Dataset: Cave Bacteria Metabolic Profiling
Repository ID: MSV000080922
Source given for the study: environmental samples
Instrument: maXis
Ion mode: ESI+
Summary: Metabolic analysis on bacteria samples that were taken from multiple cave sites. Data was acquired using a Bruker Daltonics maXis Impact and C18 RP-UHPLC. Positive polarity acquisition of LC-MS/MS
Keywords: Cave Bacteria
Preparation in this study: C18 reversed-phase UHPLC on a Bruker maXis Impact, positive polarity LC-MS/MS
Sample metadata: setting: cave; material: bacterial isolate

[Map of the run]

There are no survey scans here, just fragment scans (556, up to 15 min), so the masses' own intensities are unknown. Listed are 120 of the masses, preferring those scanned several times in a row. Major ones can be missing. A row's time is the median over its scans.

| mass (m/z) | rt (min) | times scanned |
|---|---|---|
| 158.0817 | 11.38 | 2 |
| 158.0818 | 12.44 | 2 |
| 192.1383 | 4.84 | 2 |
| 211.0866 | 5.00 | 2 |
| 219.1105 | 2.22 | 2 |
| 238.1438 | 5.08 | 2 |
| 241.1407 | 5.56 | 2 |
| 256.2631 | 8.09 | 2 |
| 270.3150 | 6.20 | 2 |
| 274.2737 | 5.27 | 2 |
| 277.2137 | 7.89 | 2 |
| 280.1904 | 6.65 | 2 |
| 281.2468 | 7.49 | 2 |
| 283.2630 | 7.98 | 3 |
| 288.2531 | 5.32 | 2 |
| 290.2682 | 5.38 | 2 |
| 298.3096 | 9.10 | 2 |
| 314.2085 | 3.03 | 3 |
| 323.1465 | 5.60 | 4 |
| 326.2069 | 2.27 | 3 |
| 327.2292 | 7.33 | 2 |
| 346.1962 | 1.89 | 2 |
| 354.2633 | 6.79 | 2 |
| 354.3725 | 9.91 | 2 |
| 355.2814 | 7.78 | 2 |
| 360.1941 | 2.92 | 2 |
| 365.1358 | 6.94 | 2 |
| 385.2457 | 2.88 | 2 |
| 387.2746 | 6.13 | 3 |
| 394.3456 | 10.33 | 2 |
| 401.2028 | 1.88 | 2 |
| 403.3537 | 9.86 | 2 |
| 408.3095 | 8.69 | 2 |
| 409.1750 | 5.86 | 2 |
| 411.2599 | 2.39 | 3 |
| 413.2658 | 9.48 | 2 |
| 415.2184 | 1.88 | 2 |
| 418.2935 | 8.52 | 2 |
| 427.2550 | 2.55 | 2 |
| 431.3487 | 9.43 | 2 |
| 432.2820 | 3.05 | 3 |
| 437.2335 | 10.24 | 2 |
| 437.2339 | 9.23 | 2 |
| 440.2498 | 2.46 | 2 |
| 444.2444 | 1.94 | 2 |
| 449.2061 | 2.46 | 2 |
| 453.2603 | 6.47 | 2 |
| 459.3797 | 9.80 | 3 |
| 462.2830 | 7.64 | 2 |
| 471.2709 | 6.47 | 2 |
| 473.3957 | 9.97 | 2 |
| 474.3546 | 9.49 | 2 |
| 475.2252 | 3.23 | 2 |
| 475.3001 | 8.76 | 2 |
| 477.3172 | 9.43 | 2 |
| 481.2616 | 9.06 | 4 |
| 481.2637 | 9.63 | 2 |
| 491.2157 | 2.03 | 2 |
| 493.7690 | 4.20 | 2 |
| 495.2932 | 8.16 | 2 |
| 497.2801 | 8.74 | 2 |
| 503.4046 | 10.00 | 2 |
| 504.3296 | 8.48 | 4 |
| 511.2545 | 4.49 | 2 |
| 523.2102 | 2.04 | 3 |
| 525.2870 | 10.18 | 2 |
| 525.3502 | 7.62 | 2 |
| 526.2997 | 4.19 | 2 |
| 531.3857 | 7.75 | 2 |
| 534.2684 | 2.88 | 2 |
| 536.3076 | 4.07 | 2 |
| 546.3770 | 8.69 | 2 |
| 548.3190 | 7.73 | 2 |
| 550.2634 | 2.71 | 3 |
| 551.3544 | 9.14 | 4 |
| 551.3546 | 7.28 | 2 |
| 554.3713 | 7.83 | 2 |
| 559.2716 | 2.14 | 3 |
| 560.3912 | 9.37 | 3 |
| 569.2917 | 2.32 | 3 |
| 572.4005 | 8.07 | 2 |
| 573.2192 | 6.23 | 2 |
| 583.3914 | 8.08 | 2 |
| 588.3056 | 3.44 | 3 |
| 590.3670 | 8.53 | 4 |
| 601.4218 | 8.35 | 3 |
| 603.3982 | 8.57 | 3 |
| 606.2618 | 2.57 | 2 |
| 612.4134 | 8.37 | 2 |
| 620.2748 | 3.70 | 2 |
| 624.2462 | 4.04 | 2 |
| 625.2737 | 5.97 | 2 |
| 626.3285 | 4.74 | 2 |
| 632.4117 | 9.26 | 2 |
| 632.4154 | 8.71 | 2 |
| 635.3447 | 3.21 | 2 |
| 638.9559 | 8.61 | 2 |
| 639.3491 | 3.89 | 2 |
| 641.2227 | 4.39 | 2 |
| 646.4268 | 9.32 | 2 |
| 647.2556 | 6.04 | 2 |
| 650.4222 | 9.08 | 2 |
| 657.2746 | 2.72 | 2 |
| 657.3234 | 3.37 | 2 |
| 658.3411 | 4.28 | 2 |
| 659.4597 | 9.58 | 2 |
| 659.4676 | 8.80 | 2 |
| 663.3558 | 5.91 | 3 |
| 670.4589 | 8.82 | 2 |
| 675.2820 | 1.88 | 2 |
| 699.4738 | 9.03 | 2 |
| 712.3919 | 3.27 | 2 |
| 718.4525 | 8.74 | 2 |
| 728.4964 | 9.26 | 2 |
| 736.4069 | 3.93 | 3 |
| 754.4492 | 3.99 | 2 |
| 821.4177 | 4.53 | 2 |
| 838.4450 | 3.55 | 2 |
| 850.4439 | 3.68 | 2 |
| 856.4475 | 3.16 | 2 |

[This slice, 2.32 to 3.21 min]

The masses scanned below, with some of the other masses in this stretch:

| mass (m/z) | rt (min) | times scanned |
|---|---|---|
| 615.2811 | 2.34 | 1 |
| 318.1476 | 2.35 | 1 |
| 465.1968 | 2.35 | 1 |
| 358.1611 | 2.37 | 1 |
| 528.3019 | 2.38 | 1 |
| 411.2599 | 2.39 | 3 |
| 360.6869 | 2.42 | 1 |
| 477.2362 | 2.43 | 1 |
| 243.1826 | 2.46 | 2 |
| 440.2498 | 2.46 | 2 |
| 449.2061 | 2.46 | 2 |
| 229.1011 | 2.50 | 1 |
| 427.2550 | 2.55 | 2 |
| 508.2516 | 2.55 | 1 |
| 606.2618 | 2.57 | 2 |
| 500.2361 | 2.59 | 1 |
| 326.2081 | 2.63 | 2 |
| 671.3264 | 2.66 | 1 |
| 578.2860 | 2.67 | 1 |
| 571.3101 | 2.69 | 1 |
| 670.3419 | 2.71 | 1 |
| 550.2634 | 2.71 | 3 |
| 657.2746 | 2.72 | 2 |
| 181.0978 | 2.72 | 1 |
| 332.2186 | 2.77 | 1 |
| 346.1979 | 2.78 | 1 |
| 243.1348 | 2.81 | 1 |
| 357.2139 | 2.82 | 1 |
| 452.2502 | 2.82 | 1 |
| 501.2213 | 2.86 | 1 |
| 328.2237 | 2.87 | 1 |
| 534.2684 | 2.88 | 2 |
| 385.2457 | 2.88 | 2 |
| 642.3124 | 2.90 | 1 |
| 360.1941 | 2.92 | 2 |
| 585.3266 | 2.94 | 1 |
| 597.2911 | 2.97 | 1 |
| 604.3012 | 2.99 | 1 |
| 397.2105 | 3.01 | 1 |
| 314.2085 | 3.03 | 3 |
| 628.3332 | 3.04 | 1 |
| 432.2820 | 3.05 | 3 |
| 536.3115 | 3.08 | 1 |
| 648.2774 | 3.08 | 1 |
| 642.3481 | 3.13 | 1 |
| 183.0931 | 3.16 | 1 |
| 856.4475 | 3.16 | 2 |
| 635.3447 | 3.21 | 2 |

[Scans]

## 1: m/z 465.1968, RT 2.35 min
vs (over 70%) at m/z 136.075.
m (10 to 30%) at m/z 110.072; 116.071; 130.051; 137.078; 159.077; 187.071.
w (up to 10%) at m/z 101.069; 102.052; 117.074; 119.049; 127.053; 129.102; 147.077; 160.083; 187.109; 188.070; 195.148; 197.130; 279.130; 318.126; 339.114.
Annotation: Ion C21H29N4O8+, likely [M+H]+ of C21H28N4O8; structure open. This scan alone may not settle the call.

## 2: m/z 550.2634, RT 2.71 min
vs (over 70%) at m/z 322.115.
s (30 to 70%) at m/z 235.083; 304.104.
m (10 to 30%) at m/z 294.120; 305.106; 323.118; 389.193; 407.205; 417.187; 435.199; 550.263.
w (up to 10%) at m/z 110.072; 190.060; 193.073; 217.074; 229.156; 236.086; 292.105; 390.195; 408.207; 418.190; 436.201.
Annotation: Ion C24H36N7O8+, likely [M+H]+ of C24H35N7O8; structure open. This scan alone may not settle the call.

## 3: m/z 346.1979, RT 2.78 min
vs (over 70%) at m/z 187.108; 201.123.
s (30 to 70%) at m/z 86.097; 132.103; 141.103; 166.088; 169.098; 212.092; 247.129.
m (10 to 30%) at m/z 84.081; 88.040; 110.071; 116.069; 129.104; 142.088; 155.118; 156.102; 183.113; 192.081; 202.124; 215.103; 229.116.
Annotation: Assigned ions: 247.129 C10H19N2O5+, 212.092 C10H14NO4+, 201.123 C9H17N2O3+, 187.108 C8H15N2O3+, 141.103 C7H13N2O+, 132.103 C6H14NO2+. Ion C15H28N3O6+, likely [M+H]+ of C15H27N3O6; structure open.
Structure candidates for C15H27N3O6 [M+H]+, most likely first: Val-Asp-Leu, CC(C)CC(NC(=O)C(CC(=O)O)NC(=O)C(N)C(C)C)C(=O)O: 11% | something else: 89%

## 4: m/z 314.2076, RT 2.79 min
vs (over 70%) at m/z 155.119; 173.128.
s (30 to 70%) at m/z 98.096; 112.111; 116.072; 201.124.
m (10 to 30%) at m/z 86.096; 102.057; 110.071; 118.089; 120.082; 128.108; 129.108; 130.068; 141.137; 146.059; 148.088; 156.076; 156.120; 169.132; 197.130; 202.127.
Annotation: Ion formula probably C15H28N3O4+. This scan alone may not settle the call.

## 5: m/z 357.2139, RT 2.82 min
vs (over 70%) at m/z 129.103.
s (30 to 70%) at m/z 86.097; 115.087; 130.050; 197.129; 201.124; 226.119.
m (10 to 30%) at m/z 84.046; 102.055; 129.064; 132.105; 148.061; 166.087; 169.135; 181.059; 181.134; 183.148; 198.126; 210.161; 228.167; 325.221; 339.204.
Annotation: Losses from the precursor: H2O to 339.204. Fragments: 226.119 C10H16N3O3+, 129.103 C6H13N2O+. Ion formula probably C16H29N4O5+.

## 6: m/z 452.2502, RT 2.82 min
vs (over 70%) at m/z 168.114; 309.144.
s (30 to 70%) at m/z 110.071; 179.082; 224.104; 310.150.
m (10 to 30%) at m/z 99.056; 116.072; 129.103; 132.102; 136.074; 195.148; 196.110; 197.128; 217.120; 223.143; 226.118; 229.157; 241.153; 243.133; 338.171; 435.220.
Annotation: Assigned ions: 309.144 C15H21N2O5+, 224.104 C10H14N3O3+, 217.120 C9H17N2O4+, 179.082 C9H11N2O2+, 168.114 C8H14N3O+, 110.071 C5H8N3+. Ion C21H34N5O6+, likely [M+H]+ of C21H33N5O6; structure open.

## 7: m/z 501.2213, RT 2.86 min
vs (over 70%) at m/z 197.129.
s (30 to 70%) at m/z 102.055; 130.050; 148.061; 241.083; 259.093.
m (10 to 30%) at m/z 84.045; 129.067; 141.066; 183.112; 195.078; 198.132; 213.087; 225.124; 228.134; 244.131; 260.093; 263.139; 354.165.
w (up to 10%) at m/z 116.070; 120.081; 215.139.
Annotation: Fragments: 259.093 C10H15N2O6+, 241.083 C10H13N2O5+, 197.129 C10H17N2O2+. Ion C21H33N4O10+, likely [M+H]+ of C21H32N4O10; structure open.
Structure candidates for C21H32N4O10 [M+H]+, most likely first: CC(C)CC(NC(=O)C1CCC(=O)N1)C(=O)NC(CCC(=O)O)C(=O)NC(CCC(=O)O)C(=O)O (in silico): 8% | CCC(C)C(NC(=O)C1CCC(=O)N1)C(=O)NC(CCC(=O)O)C(=O)NC(CCC(=O)O)C(=O)O (in silico): 7% | something else: 85%

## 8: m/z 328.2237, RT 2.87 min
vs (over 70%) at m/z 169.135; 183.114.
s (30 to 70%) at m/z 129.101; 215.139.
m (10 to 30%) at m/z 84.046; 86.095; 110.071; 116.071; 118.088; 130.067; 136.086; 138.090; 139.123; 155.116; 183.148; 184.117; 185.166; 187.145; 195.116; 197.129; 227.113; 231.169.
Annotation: Ion C16H30N3O4+, likely [M+H]+ of C16H29N3O4; structure open. This scan alone may not settle the call.
Structure candidates for C16H29N3O4 [M+H]+, most likely first: Ile-Pro-Val, CCC(C)C(N)C(=O)N1CCCC1C(=O)NC(C(=O)O)C(C)C: 25% | Leu-Pro-Val, CC(C)CC(N)C(=O)N1CCCC1C(=O)NC(C(=O)O)C(C)C: 12% | Diprotin B, CC(C)CC(NC(=O)C1CCCN1C(=O)C(N)C(C)C)C(=O)O: 7% | CCC(C)C(NC(=O)C1CCCN1C(=O)C(N)C(C)C)C(=O)O: 5% | something else: 51%

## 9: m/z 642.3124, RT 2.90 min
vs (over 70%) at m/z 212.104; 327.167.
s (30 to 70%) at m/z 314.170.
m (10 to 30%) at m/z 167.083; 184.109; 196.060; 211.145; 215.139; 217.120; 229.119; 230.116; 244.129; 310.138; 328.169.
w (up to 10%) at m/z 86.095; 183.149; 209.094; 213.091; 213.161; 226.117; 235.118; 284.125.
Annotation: Fragment formulas: 212.104 C9H14N3O3+, 184.109 C8H14N3O2+. Ion C27H44N7O11+, likely [M+H]+ of C27H43N7O11; structure open.

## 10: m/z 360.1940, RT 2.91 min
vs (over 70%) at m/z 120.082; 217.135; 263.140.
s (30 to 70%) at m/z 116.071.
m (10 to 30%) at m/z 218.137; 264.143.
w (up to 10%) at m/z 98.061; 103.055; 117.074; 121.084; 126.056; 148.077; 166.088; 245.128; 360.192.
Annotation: [M+H]+ of C19H25N3O4; a weak lead is Pro-Phe-Pro, O=C(NC(Cc1ccccc1)C(=O)N1CCCC1C(=O)O)C1CCCN1 or something close to it. This scan alone may not settle the call.
Structure candidates for C19H25N3O4 [M+H]+, most likely first: Pro-Phe-Pro, O=C(NC(Cc1ccccc1)C(=O)N1CCCC1C(=O)O)C1CCCN1: 36% | something else: 64%

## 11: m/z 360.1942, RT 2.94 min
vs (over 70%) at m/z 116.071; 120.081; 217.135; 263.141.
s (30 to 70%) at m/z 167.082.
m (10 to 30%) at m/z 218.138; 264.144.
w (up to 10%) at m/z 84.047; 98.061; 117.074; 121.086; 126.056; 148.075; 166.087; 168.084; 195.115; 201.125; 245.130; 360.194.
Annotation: [M+H]+ of C19H25N3O4; a weak lead is Pro-Phe-Pro, O=C(NC(Cc1ccccc1)C(=O)N1CCCC1C(=O)O)C1CCCN1 or something close to it. This scan alone may not settle the call.
Structure candidates for C19H25N3O4 [M+H]+, most likely first: Pro-Phe-Pro, O=C(NC(Cc1ccccc1)C(=O)N1CCCC1C(=O)O)C1CCCN1: 36% | something else: 64%

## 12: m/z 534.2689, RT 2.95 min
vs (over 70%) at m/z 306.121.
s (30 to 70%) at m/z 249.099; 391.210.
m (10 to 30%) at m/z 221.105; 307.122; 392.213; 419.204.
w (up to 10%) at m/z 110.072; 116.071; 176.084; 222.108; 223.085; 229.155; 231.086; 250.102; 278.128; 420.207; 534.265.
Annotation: Assigned ions: 306.121 C13H16N5O4+, 110.072 C5H8N3+. Ion C24H36N7O7+, likely [M+H]+ of C24H35N7O7; structure open.
Structure candidates for C24H35N7O7 [M+H]+, most likely first: CC(C)CC(NC(=O)CNC(=O)C(Cc1cnc[nH]1)NC(=O)C1CCC(=O)N1)C(=O)N1CCCC1C(=O)O (in silico): 8% | CCC(C)C(NC(=O)CNC(=O)C(Cc1cnc[nH]1)NC(=O)C1CCC(=O)N1)C(=O)N1CCCC1C(=O)O (in silico): 5% | something else: 87%

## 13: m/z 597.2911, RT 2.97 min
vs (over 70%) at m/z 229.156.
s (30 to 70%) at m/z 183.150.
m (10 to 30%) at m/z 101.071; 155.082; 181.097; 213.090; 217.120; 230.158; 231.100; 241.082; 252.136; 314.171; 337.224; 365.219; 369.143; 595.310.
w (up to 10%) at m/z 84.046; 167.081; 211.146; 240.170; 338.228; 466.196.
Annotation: Assigned ions: 369.143 C15H21N4O7+, 229.156 C11H21N2O3+, 183.150 C10H19N2O+, 155.082 C7H11N2O2+. Ion C26H41N6O10+, likely [M+H]+ of C26H40N6O10; structure open.

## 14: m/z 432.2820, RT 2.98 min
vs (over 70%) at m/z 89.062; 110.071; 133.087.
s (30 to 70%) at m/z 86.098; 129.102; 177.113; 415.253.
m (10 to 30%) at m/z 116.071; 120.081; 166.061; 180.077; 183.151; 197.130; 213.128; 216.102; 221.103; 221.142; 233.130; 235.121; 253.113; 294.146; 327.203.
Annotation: Losses from the precursor: NH3 to 415.253. Ion formula probably C18H42NO10+. This scan alone may not settle the call.

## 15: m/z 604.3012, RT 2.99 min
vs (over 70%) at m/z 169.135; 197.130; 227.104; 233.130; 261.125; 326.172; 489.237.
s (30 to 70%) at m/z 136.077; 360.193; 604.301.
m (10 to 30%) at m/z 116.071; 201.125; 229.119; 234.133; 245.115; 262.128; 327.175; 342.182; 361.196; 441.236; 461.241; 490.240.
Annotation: Fragment formulas: 233.130 C13H17N2O2+, 227.104 C10H15N2O4+, 197.130 C10H17N2O2+. Likely beta-casochemotide-1, CC(C)C(NC(=O)C1CCCN1C(=O)C(N)Cc1ccc(O)cc1)C(=O)NC(CCC(=O)O)C(=O)N1CCCC1C(=O)O or a close isomer (C29H41N5O9, [M+H]+). Class: Polypeptides.

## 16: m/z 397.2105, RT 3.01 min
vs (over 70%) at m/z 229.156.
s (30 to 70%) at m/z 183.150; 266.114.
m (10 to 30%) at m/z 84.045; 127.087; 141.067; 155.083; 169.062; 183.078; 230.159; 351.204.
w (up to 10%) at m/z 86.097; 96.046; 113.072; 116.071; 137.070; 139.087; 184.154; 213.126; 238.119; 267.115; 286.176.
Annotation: Losses from the precursor: CH2O2 to 351.204. Ion C18H29N4O6+, likely [M+H]+ of C18H28N4O6; structure open. This scan alone may not settle the call.

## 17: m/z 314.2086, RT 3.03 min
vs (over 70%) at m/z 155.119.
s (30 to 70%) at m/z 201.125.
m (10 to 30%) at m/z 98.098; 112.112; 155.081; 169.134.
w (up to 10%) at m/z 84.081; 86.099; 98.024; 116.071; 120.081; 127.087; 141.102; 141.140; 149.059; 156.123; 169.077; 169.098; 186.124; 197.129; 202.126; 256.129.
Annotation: Composition C15H28N3O4+; not identified further. This scan alone may not settle the call.

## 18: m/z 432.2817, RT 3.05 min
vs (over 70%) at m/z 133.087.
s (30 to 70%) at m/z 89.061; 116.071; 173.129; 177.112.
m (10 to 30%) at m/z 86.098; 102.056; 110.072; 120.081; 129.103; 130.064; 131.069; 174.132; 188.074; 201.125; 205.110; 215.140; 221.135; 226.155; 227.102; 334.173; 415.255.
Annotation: Losses from the precursor: NH3 to 415.255. Composition C18H42NO10+; not identified further. This scan alone may not settle the call.

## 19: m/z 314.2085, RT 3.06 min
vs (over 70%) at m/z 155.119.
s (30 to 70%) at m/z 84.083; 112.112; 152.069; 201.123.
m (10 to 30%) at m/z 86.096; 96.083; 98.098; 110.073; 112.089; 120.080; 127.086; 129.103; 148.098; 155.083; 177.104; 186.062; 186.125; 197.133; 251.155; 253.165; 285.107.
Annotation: Composition C15H28N3O4+; not identified further. This scan alone may not settle the call.

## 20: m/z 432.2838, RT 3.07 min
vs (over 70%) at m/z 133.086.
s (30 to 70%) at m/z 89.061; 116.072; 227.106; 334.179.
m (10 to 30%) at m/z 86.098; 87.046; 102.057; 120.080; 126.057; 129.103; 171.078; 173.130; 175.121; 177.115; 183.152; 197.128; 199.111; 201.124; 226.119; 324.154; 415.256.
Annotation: Losses from the precursor: NH3 to 415.256. Ion formula probably C18H42NO10+. This scan alone may not settle the call.

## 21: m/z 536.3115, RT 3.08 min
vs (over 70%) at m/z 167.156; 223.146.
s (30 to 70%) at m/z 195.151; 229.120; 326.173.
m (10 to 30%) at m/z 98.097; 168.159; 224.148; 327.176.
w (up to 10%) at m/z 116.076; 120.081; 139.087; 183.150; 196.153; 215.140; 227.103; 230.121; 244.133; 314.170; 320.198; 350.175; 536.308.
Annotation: Fragment formulas: 350.175 C17H24N3O5+, 320.198 C17H26N3O3+, 195.151 C11H19N2O+, 183.150 C10H19N2O+, 167.156 C10H19N2+, 98.097 C6H12N+. Ion formula probably C26H42N5O7+.

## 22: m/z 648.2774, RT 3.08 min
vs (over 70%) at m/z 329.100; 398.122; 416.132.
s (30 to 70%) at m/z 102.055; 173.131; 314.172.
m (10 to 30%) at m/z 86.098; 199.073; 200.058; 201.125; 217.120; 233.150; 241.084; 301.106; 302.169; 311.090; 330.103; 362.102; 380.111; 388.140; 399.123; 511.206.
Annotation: Ion formula probably C28H43N5NaO11+. This ion alone may not settle the call.

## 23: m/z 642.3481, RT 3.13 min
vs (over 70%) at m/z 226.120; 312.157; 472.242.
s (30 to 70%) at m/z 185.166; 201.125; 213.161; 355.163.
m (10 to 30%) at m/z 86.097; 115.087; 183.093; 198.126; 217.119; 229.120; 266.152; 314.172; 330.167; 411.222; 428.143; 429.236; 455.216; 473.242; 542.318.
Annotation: Fragments: 428.143 C16H22N5O9+, 226.120 C10H16N3O3+, 213.161 C11H21N2O2+, 185.166 C10H21N2O+. Ion C28H48N7O10+, likely [M+H]+ of C28H47N7O10; structure open.

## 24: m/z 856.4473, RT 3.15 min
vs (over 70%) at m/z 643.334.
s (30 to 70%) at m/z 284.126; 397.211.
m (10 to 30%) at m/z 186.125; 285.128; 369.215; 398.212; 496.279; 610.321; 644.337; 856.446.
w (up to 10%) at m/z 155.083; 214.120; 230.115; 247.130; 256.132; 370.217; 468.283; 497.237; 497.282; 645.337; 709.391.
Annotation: Ion C37H62N9O14+, likely [M+H]+ of C37H61N9O14; structure open. This scan alone may not settle the call.

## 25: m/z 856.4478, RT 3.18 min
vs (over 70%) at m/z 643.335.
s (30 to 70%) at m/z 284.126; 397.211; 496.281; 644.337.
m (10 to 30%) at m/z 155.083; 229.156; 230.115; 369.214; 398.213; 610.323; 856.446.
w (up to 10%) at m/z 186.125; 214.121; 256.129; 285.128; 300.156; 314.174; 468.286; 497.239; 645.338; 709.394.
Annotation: Ion formula probably C37H62N9O14+. This scan alone may not settle the call.

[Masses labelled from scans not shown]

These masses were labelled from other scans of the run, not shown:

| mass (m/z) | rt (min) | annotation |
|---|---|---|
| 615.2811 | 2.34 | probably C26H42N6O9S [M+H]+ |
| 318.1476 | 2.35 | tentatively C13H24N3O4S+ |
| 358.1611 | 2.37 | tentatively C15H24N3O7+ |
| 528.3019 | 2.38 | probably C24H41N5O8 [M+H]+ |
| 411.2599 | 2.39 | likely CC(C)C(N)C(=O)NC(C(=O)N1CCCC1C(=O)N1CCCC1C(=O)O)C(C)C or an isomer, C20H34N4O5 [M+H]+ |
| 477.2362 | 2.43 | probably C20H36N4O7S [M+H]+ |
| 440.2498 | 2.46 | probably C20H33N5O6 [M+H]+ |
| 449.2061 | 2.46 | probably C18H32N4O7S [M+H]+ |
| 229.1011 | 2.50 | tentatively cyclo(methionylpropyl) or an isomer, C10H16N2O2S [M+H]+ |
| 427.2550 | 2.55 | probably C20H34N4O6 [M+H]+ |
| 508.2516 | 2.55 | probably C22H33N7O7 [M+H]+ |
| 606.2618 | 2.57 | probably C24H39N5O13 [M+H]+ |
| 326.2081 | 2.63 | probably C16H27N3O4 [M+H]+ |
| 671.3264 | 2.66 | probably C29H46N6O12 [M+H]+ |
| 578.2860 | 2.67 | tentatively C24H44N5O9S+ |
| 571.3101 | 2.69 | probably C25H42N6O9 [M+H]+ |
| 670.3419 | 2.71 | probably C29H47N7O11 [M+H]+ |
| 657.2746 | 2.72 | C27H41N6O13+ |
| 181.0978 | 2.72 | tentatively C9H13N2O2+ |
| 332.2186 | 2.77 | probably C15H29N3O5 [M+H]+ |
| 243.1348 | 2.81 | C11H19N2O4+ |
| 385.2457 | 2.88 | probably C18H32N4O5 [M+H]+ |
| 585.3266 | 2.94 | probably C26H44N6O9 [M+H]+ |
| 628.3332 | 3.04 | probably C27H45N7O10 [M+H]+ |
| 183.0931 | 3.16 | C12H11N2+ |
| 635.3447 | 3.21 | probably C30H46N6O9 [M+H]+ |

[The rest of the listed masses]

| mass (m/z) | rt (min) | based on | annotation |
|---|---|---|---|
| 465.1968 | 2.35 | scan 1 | probably C21H28N4O8 [M+H]+ |
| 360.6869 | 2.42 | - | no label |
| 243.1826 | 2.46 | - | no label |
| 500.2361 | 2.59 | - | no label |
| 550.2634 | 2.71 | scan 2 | probably C24H35N7O8 [M+H]+ |
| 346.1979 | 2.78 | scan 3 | probably C15H27N3O6 [M+H]+ |
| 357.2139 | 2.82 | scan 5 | tentatively C16H29N4O5+ |
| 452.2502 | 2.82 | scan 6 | probably C21H33N5O6 [M+H]+ |
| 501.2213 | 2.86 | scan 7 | probably C21H32N4O10 [M+H]+ |
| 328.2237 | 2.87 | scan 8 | probably C16H29N3O4 [M+H]+ |
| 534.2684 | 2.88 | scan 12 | probably C24H35N7O7 [M+H]+ |
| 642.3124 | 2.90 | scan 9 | probably C27H43N7O11 [M+H]+ |
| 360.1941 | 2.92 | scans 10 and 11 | tentatively Pro-Phe-Pro or an isomer, C19H25N3O4 [M+H]+ |
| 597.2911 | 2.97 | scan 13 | probably C26H40N6O10 [M+H]+ |
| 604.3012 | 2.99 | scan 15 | likely beta-casochemotide-1 or an isomer, C29H41N5O9 [M+H]+ |
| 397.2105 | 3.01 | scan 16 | probably C18H28N4O6 [M+H]+ |
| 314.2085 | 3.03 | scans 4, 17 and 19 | tentatively C15H28N3O4+ |
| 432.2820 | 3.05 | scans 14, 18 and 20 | tentatively C18H42NO10+ |
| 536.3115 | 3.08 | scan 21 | tentatively C26H42N5O7+ |
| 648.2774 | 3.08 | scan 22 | tentatively C28H43N5NaO11+ |
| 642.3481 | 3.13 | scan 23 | probably C28H47N7O10 [M+H]+ |
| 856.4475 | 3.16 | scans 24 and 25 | probably C37H61N9O14 [M+H]+ |